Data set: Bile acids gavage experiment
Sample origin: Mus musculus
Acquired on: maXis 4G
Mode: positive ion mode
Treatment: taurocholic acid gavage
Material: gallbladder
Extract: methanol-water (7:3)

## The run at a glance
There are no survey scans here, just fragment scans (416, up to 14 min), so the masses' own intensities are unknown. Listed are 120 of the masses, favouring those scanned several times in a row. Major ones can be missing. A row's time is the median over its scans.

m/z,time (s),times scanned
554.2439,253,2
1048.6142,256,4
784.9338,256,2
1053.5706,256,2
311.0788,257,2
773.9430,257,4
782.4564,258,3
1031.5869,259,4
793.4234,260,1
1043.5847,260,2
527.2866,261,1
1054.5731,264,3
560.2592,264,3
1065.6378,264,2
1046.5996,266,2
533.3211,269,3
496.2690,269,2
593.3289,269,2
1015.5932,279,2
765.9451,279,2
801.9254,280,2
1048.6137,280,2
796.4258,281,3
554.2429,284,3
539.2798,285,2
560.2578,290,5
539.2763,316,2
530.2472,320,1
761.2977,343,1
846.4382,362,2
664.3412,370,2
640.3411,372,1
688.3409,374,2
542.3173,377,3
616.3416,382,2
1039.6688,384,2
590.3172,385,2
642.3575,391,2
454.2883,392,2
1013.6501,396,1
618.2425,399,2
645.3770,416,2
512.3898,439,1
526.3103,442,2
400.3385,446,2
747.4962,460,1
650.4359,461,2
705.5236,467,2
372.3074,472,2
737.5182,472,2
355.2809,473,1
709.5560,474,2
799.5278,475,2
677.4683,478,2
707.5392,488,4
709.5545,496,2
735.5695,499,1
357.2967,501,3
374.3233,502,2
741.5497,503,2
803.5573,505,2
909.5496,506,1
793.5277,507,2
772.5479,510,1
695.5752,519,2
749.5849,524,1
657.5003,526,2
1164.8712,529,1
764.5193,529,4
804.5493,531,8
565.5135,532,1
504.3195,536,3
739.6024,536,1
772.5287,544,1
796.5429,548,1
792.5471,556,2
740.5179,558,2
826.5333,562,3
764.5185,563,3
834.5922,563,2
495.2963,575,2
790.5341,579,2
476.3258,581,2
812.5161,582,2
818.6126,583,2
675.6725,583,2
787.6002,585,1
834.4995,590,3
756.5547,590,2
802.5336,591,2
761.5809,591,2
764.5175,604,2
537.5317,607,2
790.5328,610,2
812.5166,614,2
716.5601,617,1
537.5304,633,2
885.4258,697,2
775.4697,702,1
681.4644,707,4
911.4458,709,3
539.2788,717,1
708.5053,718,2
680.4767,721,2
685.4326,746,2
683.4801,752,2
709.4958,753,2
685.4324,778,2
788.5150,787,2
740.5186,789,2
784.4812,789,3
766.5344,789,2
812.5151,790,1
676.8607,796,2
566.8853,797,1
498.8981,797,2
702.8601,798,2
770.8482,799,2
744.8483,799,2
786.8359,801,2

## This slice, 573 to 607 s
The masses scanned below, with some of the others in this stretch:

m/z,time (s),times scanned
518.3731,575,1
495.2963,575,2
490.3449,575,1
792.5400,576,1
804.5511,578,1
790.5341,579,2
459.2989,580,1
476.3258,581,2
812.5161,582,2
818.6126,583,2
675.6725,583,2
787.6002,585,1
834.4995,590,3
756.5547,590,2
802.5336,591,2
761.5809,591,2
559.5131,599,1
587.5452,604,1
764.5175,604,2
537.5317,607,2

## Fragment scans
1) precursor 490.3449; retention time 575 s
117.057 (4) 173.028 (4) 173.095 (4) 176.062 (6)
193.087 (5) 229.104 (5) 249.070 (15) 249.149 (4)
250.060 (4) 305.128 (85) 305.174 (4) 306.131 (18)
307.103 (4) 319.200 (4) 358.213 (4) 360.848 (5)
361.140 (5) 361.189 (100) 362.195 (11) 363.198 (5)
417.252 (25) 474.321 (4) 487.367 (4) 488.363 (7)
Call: Ion formula probably C29H49NO3P+. This scan alone may not settle the call.

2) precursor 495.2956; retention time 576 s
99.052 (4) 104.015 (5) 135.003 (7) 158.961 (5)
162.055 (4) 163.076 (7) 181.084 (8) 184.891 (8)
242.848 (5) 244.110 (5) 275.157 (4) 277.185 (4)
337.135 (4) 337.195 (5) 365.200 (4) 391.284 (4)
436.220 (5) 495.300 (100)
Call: Ion formula probably C29H45NaO3P+. Another ion of the same compound would help confirm this.

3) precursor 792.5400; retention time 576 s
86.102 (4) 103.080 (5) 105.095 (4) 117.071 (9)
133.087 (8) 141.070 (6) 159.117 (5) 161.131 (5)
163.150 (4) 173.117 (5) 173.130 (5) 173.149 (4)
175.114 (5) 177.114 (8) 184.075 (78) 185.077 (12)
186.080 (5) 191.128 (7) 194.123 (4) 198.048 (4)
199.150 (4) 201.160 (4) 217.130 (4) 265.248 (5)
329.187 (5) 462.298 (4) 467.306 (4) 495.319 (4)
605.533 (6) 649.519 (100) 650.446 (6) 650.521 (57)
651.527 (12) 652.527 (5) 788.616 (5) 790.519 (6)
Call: Ion formula probably C45H77NO8P+. What was isolated is the M+2 isotope of that ion.

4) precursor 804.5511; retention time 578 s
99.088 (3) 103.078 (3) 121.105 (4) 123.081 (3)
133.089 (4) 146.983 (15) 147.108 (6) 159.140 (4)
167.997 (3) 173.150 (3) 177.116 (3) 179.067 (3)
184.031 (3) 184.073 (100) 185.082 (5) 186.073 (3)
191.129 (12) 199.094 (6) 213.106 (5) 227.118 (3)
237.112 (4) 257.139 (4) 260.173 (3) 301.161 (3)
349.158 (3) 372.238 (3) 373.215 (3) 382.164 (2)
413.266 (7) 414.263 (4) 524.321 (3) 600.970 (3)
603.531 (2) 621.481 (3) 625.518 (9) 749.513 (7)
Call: C46H79NO8P+; most likely C46H78NO8P as [M+H]+. No structure assigned. Likely class: Glycerophospholipids.
Peak assignments: 749.513 C43H74O8P+ loss of C3H5N; 257.139 C13H21O5+; 191.129 C9H19O4+; 185.082 C9H13O4+; 184.073 C5H15NO4P+; 146.983 C4H4O4P+

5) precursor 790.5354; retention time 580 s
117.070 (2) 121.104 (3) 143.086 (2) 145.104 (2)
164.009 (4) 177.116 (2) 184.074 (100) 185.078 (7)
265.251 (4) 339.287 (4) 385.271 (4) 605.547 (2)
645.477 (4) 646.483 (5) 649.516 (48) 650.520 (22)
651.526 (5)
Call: Ion formula C45H77NO8P+; adduct and structure open. Likely class: Glycerophospholipids.
Peak assignments: 265.251 C18H33O+; 184.074 C5H15NO4P+

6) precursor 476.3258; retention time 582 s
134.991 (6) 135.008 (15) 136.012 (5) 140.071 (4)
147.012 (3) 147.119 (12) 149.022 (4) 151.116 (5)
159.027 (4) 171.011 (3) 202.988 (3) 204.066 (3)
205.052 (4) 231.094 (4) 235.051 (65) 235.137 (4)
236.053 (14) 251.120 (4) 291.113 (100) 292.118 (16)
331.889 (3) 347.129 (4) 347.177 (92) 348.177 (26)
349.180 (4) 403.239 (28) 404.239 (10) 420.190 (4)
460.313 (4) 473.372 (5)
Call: C28H47NO3P+; most likely C28H43O3P as [M+NH4]+. No structure assigned. Likely class: Benzene and substituted derivatives.
Candidates for C28H43O3P [M+NH4]+, with the chance of each: bis(2,4-ditert-butylphenyl) hydrogen phosphite, CC(C)(C)c1ccc(OP(O)Oc2ccc(C(C)(C)C)cc2C(C)(C)C)c(C(C)(C)C)c1 0.41; other 0.59
Peak assignments: 404.239 C23H35NO3P+ loss of C5H12; 403.239 C24H36O3P+ loss of C4H11N; 347.177 C20H28O3P+ loss of C8H19N; 291.113 C16H20O3P+ loss of C12H27N; 235.051 C12H12O3P+

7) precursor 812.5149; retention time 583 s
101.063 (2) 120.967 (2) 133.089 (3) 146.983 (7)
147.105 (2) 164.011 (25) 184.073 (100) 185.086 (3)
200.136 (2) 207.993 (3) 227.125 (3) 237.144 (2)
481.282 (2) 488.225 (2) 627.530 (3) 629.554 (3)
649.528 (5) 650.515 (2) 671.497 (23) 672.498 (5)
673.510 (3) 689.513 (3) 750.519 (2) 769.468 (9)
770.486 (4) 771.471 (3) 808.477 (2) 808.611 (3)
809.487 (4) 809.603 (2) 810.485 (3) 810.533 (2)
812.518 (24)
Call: Ion formula probably C45H76NNaO8P+. Likely class: Glycerophospholipids.

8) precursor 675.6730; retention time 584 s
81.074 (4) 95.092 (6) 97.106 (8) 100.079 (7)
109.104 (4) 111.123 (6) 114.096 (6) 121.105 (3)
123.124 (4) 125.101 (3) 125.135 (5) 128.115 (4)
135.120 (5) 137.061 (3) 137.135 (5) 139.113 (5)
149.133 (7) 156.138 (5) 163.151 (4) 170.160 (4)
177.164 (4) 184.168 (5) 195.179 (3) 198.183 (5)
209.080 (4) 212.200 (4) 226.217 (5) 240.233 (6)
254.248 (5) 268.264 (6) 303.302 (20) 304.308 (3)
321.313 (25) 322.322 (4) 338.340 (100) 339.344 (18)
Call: Ion formula C44H87N2O2+; adduct and structure open. Likely class: Fatty Acyls.
Peak assignments: 338.340 C22H44NO+; 321.313 C22H41O+; 303.302 C17H39N2O2+; 268.264 C17H34NO+; 254.248 C16H32NO+; 240.233 C15H30NO+; 226.217 C14H28NO+; 156.138 C9H18NO+; 149.133 C11H17+; 139.113 C9H15O+

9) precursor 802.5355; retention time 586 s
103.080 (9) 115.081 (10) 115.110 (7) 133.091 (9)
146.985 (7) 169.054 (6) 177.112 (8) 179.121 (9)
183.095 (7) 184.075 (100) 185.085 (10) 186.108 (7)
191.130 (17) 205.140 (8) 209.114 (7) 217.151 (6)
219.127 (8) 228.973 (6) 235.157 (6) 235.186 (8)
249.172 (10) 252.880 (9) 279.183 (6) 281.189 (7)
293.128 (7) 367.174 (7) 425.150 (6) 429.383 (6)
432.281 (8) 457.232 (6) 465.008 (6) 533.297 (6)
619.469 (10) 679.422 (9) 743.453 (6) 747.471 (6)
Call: Ion formula probably C46H77NO8P+. Likely class: Glycerophospholipids.
Peak assignments: 457.232 C23H38O7P+; 293.128 C16H22O3P+; 146.985 C4H4O4P+

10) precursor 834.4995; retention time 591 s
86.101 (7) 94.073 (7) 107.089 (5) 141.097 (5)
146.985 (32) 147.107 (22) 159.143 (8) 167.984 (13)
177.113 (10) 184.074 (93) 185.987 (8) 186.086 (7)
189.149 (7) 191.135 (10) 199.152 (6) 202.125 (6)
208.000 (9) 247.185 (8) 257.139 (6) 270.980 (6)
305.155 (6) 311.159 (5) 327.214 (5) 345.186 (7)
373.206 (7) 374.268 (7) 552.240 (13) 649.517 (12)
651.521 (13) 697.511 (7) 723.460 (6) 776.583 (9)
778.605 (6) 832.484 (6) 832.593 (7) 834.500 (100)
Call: Ion formula C47H74NNaO8P+; adduct and structure open. Likely class: Glycerophospholipids. Another ion of the same compound would help confirm this.
Peak assignments: 834.500 precursor; 257.139 C13H21O5+; 202.125 C13H16NO+; 189.149 C10H21O3+; 146.985 C4H4O4P+

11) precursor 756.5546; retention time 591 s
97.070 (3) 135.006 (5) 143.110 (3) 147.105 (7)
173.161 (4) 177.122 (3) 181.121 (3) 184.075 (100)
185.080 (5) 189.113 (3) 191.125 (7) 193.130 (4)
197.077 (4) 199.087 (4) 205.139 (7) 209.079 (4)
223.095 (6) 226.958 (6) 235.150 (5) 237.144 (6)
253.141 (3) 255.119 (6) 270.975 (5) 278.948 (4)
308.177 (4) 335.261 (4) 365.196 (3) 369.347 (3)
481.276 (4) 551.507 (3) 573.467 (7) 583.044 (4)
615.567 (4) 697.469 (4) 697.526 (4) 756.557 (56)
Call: Probably PC 34:3, C42H78NO8P, as [M+H]+. This scan alone may not settle the call.
Peak assignments: 756.557 precursor; 255.119 C20H15+; 235.150 C18H19+; 223.095 C12H15O4+

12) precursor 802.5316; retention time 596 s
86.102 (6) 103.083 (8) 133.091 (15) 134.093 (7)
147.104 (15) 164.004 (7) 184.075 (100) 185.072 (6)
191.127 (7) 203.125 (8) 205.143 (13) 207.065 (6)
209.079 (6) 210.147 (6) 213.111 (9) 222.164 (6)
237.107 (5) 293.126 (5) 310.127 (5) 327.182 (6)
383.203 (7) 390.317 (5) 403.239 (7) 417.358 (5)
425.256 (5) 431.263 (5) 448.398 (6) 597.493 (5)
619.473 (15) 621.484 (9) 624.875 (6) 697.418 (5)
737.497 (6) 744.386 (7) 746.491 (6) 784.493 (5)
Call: [M+H]+ of PC 38:8, C46H76NO8P (rule-based lipid annotation). Only the total of carbons and double bonds is known.
Peak assignments: 597.493 C39H65O4+; 417.358 C24H49O5+; 383.203 C27H27O2+; 213.111 C11H17O4+; 210.147 C12H20NO2+; 207.065 C11H11O4+; 205.143 C10H21O4+; 191.127 C9H19O4+

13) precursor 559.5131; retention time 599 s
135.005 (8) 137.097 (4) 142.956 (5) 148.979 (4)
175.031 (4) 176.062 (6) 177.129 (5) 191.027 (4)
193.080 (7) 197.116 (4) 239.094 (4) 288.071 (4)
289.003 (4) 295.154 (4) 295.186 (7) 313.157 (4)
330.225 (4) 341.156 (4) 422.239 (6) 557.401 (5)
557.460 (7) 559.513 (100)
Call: Ion formula C34H68N2NaO2+; adduct and structure open. Another ion of the same compound would help confirm this.

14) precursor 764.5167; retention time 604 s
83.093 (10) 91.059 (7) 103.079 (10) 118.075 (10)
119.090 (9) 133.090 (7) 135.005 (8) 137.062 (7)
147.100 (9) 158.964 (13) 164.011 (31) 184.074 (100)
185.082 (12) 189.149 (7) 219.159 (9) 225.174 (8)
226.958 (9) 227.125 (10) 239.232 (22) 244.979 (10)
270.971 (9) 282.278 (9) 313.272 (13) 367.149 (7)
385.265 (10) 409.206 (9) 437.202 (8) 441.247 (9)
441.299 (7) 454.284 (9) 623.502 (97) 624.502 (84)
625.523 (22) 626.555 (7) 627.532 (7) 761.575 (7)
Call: Ion formula probably C43H75NO8P+. Likely class: Glycerophospholipids.
Peak assignments: 626.555 C41H72NO3+ loss of C2H3O5P; 625.523 C41H69O4+ loss of C2H6NO4P; 313.272 C19H37O3+; 282.278 C18H36NO+; 219.159 C11H23O4+; 189.149 C10H21O3+; 185.082 C9H13O4+; 184.074 C5H15NO4P+; 164.011 C4H7NO4P+

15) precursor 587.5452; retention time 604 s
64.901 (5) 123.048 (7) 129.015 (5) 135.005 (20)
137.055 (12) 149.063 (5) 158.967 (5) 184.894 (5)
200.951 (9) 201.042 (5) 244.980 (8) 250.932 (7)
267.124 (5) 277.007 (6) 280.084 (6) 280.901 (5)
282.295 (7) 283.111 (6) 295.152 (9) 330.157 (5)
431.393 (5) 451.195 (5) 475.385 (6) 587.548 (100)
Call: Ion formula probably C36H72N2NaO2+. Another ion of the same compound would help confirm this.

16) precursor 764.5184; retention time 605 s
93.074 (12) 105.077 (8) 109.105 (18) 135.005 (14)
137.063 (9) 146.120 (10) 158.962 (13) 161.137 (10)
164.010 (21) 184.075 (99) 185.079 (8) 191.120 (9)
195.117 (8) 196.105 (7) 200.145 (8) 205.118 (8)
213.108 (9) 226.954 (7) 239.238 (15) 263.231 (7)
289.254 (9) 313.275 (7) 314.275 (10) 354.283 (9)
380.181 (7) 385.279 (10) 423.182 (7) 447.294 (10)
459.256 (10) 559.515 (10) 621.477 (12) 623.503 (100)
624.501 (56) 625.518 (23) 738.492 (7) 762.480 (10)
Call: Ion formula C43H75NO8P+; adduct and structure open. Likely class: Glycerophospholipids.
Peak assignments: 625.518 C41H69O4+ loss of C2H6NO4P; 623.503 C41H67O4+ loss of C2H8NO4P; 354.283 C24H36NO+; 313.275 C19H37O3+; 289.254 C20H33O+; 239.238 C16H31O+; 200.145 C14H18N+; 195.117 C15H15+; 164.010 C4H7NO4P+

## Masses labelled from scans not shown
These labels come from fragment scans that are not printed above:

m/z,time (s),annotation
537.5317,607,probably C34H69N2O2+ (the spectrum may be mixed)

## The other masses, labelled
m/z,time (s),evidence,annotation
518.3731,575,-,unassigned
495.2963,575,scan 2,tentatively C29H45NaO3P+
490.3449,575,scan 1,tentatively C29H49NO3P+
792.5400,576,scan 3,perhaps an isotope peak of C45H77NO8P+
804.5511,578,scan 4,probably C46H78NO8P [M+H]+
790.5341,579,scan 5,C45H77NO8P+
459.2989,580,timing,probably [M+H]+ of the molecule that gives 476.3258 (C28H43O3P)
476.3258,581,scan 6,probably C28H43O3P [M+NH4]+
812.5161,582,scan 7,tentatively C45H76NNaO8P+
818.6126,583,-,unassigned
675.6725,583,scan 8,C44H87N2O2+
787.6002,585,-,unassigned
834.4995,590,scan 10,probably C47H74NNaO8P+
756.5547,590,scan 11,"likely PC 34:3, C42H78NO8P [M+H]+"
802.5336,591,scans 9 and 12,"PC 38:8, C46H76NO8P [M+H]+"
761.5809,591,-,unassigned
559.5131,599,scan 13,probably C34H68N2NaO2+
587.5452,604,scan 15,tentatively C36H72N2NaO2+
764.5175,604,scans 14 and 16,tentatively C43H75NO8P+

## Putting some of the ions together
- At 581 s, 2 masses probably come from one molecule, C28H43O3P: 476.3258 [M+NH4]+ and 459.2989 [M+H]+.